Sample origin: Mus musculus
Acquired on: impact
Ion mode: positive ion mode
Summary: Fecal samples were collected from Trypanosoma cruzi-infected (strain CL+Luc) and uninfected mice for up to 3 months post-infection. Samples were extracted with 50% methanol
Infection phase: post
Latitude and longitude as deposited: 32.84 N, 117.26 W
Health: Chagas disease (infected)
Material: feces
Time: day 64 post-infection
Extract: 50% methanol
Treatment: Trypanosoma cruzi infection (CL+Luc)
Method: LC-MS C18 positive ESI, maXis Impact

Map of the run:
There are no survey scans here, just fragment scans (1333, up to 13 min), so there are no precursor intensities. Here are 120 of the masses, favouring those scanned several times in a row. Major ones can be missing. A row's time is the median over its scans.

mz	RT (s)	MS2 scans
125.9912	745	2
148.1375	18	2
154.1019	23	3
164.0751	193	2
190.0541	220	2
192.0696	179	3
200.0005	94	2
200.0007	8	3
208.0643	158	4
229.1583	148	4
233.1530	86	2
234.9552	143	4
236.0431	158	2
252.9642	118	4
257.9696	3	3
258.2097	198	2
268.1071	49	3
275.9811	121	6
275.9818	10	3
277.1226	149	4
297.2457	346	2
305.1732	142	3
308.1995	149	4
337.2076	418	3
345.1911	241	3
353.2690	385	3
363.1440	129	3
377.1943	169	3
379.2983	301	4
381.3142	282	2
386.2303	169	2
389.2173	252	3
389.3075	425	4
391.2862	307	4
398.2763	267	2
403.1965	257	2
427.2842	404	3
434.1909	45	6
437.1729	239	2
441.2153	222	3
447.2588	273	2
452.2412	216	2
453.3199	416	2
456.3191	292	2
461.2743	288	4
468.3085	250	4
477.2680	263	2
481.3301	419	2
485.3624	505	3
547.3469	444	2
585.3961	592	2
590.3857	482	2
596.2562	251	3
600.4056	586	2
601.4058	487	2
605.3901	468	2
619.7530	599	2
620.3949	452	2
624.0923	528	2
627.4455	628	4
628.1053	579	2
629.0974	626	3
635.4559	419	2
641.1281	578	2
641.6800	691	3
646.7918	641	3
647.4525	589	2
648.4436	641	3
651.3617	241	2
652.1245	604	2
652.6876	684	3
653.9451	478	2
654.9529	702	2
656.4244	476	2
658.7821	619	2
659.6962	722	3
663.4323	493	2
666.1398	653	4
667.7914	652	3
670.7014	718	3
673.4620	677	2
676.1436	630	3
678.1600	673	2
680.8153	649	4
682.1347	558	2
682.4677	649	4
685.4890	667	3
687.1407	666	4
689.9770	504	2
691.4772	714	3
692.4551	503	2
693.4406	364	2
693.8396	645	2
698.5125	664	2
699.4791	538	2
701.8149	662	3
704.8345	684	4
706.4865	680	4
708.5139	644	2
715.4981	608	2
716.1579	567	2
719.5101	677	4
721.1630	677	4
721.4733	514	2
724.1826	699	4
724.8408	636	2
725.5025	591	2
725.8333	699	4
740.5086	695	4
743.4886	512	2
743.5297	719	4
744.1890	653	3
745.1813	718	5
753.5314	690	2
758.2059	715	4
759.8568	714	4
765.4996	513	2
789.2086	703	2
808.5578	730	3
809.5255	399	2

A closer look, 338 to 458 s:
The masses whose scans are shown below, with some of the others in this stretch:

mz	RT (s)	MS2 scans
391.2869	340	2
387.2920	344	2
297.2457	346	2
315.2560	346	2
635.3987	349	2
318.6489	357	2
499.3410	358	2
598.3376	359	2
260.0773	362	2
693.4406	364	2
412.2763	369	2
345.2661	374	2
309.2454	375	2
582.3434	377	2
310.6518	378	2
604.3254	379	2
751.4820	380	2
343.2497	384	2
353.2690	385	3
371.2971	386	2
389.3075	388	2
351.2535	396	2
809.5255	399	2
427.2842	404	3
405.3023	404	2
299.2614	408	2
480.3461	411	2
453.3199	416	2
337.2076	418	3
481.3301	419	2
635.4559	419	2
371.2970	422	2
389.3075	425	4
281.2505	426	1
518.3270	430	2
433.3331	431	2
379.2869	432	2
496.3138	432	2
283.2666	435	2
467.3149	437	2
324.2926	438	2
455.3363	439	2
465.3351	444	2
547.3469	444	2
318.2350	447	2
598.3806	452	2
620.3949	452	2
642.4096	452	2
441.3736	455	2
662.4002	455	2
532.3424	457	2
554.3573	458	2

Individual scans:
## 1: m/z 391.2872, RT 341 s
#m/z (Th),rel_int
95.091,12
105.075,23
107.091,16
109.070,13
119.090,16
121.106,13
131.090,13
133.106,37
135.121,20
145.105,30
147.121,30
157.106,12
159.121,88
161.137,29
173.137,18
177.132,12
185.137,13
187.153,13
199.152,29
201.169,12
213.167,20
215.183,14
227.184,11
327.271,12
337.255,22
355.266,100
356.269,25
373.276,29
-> Composition C24H39O4+; not identified further. A better scan would help confirm this. Much of the strong signal is not assigned to this ion.

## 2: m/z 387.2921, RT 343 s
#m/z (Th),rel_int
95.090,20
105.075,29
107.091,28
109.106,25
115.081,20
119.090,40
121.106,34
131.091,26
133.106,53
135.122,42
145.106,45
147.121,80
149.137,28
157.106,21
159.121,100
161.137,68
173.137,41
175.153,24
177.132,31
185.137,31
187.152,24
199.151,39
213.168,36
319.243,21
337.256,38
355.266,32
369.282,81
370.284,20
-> Best ion formula, uncertain: C25H39O3+. A better scan would help confirm this. Much of the strong signal is not assigned to this ion.

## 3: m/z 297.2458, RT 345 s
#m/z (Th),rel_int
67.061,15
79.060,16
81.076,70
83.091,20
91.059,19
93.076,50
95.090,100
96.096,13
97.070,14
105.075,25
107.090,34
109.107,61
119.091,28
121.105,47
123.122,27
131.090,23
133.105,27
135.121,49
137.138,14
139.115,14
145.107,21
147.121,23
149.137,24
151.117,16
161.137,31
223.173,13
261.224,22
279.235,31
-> Best ion formula, uncertain: C18H33O3+. A better scan would help confirm this. Much of the strong signal is not assigned to this ion.

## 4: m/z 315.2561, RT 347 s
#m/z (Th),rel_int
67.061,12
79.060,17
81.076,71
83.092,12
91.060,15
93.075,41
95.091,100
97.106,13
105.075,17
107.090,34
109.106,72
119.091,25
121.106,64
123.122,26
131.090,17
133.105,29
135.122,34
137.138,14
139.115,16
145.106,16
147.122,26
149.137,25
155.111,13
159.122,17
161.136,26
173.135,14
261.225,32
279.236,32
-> C18H35O4+; most likely C18H34O4 as [M+H]+. No structure assigned. Much of the strong signal is not assigned to this ion.

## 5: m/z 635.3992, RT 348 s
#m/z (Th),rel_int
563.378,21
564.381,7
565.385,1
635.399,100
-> C30H60NaO12+; most likely C30H60O12 as [M+Na]+. No structure assigned. Another ion of the same compound would help confirm this.

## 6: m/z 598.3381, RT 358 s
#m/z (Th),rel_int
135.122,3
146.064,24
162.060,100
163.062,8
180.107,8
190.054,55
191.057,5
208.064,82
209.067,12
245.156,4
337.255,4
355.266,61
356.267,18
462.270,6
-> Formula candidates: C31H52NO8S+, score 0.09. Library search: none.

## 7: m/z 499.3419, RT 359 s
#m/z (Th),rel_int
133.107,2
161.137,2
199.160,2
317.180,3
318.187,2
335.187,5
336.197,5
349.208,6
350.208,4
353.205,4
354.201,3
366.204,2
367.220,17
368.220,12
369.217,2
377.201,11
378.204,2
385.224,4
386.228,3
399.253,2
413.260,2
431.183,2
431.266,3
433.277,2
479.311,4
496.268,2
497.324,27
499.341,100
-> Best ion formula, uncertain: C29H48NaO5+. A better scan would help confirm this.

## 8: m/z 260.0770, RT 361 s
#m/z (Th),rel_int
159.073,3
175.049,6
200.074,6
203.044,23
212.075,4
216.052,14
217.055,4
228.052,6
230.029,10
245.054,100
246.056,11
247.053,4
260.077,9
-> C14H14NO2S+; most likely C14H13NO2S as [M+H]+. No structure assigned.
Annotated peaks:
- 260.077 = C14H14NO2S+ precursor
- 230.029 = C12H8NO2S+ (C2H6 lost)

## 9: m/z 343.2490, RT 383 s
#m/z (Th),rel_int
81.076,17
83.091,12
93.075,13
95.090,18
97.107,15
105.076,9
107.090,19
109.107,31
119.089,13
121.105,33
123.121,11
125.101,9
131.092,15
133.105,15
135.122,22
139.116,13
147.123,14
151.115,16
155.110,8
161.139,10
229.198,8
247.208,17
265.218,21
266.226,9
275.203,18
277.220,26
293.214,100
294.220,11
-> Composition C19H35O5+; not identified further. Much of the strong signal is not assigned to this ion.

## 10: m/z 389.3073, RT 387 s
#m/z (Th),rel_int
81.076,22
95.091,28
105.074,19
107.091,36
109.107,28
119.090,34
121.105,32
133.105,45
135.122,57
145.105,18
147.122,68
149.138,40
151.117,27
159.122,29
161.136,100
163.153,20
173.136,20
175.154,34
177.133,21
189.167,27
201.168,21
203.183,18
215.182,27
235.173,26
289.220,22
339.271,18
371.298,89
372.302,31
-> Composition C25H41O3+; not identified further. A better scan would help confirm this. Much of the strong signal is not assigned to this ion.

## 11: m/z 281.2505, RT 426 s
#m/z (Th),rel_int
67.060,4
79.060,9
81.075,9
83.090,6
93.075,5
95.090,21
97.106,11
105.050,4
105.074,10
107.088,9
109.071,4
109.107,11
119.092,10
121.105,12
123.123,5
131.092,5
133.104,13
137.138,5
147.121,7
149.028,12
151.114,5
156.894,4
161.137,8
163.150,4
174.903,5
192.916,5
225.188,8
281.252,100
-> Best ion formula, uncertain: C18H33O2+.

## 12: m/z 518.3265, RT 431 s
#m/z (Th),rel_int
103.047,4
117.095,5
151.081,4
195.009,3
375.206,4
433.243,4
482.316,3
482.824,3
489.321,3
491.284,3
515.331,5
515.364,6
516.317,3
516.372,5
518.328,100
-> Best ion formula, uncertain: C26H49NO7P+. A better scan would help confirm this.

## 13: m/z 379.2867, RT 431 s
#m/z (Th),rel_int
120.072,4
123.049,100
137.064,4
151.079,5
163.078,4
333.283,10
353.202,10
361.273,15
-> Best ion formula, uncertain: C23H39O4+. A better scan would help confirm this. Much of the strong signal is not assigned to this ion.

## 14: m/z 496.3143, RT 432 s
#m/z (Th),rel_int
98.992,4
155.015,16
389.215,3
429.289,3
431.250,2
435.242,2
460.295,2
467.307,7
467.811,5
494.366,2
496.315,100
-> Best ion formula, uncertain: C24H48O8P+. The selected precursor is its M+1 isotope peak.

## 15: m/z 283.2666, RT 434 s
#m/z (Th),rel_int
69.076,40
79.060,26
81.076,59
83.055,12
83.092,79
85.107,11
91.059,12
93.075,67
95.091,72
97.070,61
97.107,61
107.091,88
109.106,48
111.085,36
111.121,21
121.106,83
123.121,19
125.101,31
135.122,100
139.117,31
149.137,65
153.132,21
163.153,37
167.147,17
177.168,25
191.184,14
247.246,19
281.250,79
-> Best ion formula, uncertain: C18H35O2+. Much of the strong signal is not assigned to this ion.

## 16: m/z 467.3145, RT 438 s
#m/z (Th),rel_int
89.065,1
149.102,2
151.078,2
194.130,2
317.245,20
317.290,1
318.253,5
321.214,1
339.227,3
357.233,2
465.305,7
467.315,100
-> Best ion formula, uncertain: C28H44NaO4+. A better scan would help confirm this.
Annotated peaks:
- 467.315 = C28H44NaO4+ precursor
- 317.245 = C19H34NaO2+
- 151.078 = C9H11O2+

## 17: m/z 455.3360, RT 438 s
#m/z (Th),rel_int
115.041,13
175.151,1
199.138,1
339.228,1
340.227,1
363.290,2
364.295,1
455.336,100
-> Composition C24H48NaO6+; not identified further. A better scan would help confirm this.

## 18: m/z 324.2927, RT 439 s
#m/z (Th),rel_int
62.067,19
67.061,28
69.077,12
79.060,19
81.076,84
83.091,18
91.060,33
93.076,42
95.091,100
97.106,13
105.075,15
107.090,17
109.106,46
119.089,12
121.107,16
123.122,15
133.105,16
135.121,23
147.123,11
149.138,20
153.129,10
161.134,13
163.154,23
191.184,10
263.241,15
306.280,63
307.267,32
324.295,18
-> Best ion formula, uncertain: C20H38NO2+. A better scan would help confirm this. Much of the strong signal is not assigned to this ion.

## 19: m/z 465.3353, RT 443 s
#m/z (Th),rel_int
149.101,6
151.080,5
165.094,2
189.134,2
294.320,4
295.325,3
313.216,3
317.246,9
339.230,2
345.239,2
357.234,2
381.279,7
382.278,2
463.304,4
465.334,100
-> Best ion formula, uncertain: C29H46NaO3+. Another ion of the same compound would help confirm this.

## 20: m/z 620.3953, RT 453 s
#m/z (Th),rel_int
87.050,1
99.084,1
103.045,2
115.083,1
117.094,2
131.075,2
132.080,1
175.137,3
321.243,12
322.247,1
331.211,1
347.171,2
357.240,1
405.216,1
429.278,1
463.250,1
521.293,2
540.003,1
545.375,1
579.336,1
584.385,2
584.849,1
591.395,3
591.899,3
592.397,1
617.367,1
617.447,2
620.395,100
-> Formula candidates: C31H59NO9P+, score 0.16. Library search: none.

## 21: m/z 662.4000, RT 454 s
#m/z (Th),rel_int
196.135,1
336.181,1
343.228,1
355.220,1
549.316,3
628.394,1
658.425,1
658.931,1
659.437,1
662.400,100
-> Tentatively Enniatin B, CC(C)C1OC(=O)C(C(C)C)N(C)C(=O)C(C(C)C)OC(=O)C(C(C)C)N(C)C(=O)C(C(C)C)OC(=O)C(C(C)C)N(C)C1=O (C33H57N3O9, [M+Na]+). Likely class: Peptidomimetics.
Annotated peaks:
- 662.400 = C33H57N3NaO9+ precursor
- 196.135 = C11H18NO2+
Possible structures for C33H57N3O9 [M+Na]+ (probability):
- Enniatin B, CC(C)C1OC(=O)C(C(C)C)N(C)C(=O)C(C(C)C)OC(=O)C(C(C)C)N(C)C(=O)C(C(C)C)OC(=O)C(C(C)C)N(C)C1=O (0.55)
- something else (0.45)

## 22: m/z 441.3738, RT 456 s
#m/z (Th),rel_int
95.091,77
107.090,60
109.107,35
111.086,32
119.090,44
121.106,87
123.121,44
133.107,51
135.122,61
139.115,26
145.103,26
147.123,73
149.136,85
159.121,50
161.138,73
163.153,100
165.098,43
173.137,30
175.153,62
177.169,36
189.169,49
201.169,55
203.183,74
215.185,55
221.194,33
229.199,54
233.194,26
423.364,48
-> Composition C30H49O2+; not identified further. Much of the strong signal is not assigned to this ion.

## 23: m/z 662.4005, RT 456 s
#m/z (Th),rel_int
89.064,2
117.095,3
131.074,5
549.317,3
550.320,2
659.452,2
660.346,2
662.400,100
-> [M+Na]+ of C33H57N3O9; probably Enniatin B, CC(C)C1OC(=O)C(C(C)C)N(C)C(=O)C(C(C)C)OC(=O)C(C(C)C)N(C)C(=O)C(C(C)C)OC(=O)C(C(C)C)N(C)C1=O or a near isomer. Likely class: Peptidomimetics. A better scan would help confirm this.
Possible structures for C33H57N3O9 [M+Na]+ (probability):
- Enniatin B, CC(C)C1OC(=O)C(C(C)C)N(C)C(=O)C(C(C)C)OC(=O)C(C(C)C)N(C)C(=O)C(C(C)C)OC(=O)C(C(C)C)N(C)C1=O (0.24)
- Cordycecin A, CC(C)CC1NC(=O)C(C(C)C)OC(=O)C(CC(C)C)NC(=O)C(C(C)C)OC(=O)C(CC(C)C)NC(=O)C(C(C)C)OC1=O (0.03)
- something else (0.73)

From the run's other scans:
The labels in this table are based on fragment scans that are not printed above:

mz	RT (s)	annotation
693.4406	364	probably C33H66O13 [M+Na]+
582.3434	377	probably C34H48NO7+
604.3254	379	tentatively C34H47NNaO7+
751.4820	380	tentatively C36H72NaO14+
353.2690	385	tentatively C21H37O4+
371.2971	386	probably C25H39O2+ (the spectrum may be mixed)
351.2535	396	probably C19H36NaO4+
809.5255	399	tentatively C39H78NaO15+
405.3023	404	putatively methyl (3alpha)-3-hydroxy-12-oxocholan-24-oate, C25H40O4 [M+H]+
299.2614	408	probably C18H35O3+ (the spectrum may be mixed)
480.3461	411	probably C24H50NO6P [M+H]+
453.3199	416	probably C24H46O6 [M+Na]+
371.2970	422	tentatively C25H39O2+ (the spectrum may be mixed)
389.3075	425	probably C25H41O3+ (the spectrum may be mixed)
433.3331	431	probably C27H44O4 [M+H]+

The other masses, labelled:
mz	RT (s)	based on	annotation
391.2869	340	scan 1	probably C24H39O4+ (the spectrum may be mixed)
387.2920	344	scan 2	tentatively C25H39O3+ (the spectrum may be mixed)
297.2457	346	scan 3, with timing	probably [M+H-H2O]+ of the molecule that gives 315.2560 (C18H34O4)
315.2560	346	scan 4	probably C18H34O4 [M+H]+ (the spectrum may be mixed)
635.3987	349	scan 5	probably C30H60O12 [M+Na]+
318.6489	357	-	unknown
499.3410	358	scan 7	tentatively C29H48NaO5+
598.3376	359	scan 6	unknown
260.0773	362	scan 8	probably C14H13NO2S [M+H]+
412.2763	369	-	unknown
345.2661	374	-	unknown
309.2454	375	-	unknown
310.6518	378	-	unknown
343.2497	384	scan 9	probably C19H35O5+ (the spectrum may be mixed)
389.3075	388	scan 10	probably C25H41O3+ (the spectrum may be mixed)
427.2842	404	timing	probably [M+Na]+ of the molecule that gives 405.3023 (C25H40O4)
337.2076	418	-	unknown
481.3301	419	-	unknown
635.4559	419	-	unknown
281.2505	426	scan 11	tentatively C18H33O2+
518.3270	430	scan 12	tentatively C26H49NO7P+
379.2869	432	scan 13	tentatively C23H39O4+ (the spectrum may be mixed)
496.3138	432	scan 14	perhaps an isotope peak of C24H48O8P+
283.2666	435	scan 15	tentatively C18H35O2+ (the spectrum may be mixed)
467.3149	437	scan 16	tentatively C28H44NaO4+
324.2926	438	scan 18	tentatively C20H38NO2+ (the spectrum may be mixed)
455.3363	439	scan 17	probably C24H48NaO6+
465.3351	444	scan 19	tentatively C29H46NaO3+
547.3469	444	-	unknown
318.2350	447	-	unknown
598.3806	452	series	likely an ethoxylated polymer, one of a series with steps of C2H4O
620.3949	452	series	likely an ethoxylated polymer, one of a series with steps of C2H4O
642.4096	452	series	likely an ethoxylated polymer, one of a series with steps of C2H4O
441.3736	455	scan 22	probably C30H49O2+ (the spectrum may be mixed)
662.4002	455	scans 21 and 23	likely Enniatin B or an isomer, C33H57N3O9 [M+Na]+
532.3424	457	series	likely an ethoxylated polymer, one of a series with steps of C2H4O
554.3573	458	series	likely an ethoxylated polymer, one of a series with steps of C2H4O

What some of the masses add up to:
- At 346 s, 2 masses probably come from one molecule, C18H34O4: 315.2560 [M+H]+ and 297.2457 [M+H-H2O]+.
- At 404 s, 2 masses probably come from one molecule, putatively methyl (3alpha)-3-hydroxy-12-oxocholan-24-oate (C25H40O4): 405.3023 [M+H]+ and 427.2842 [M+Na]+.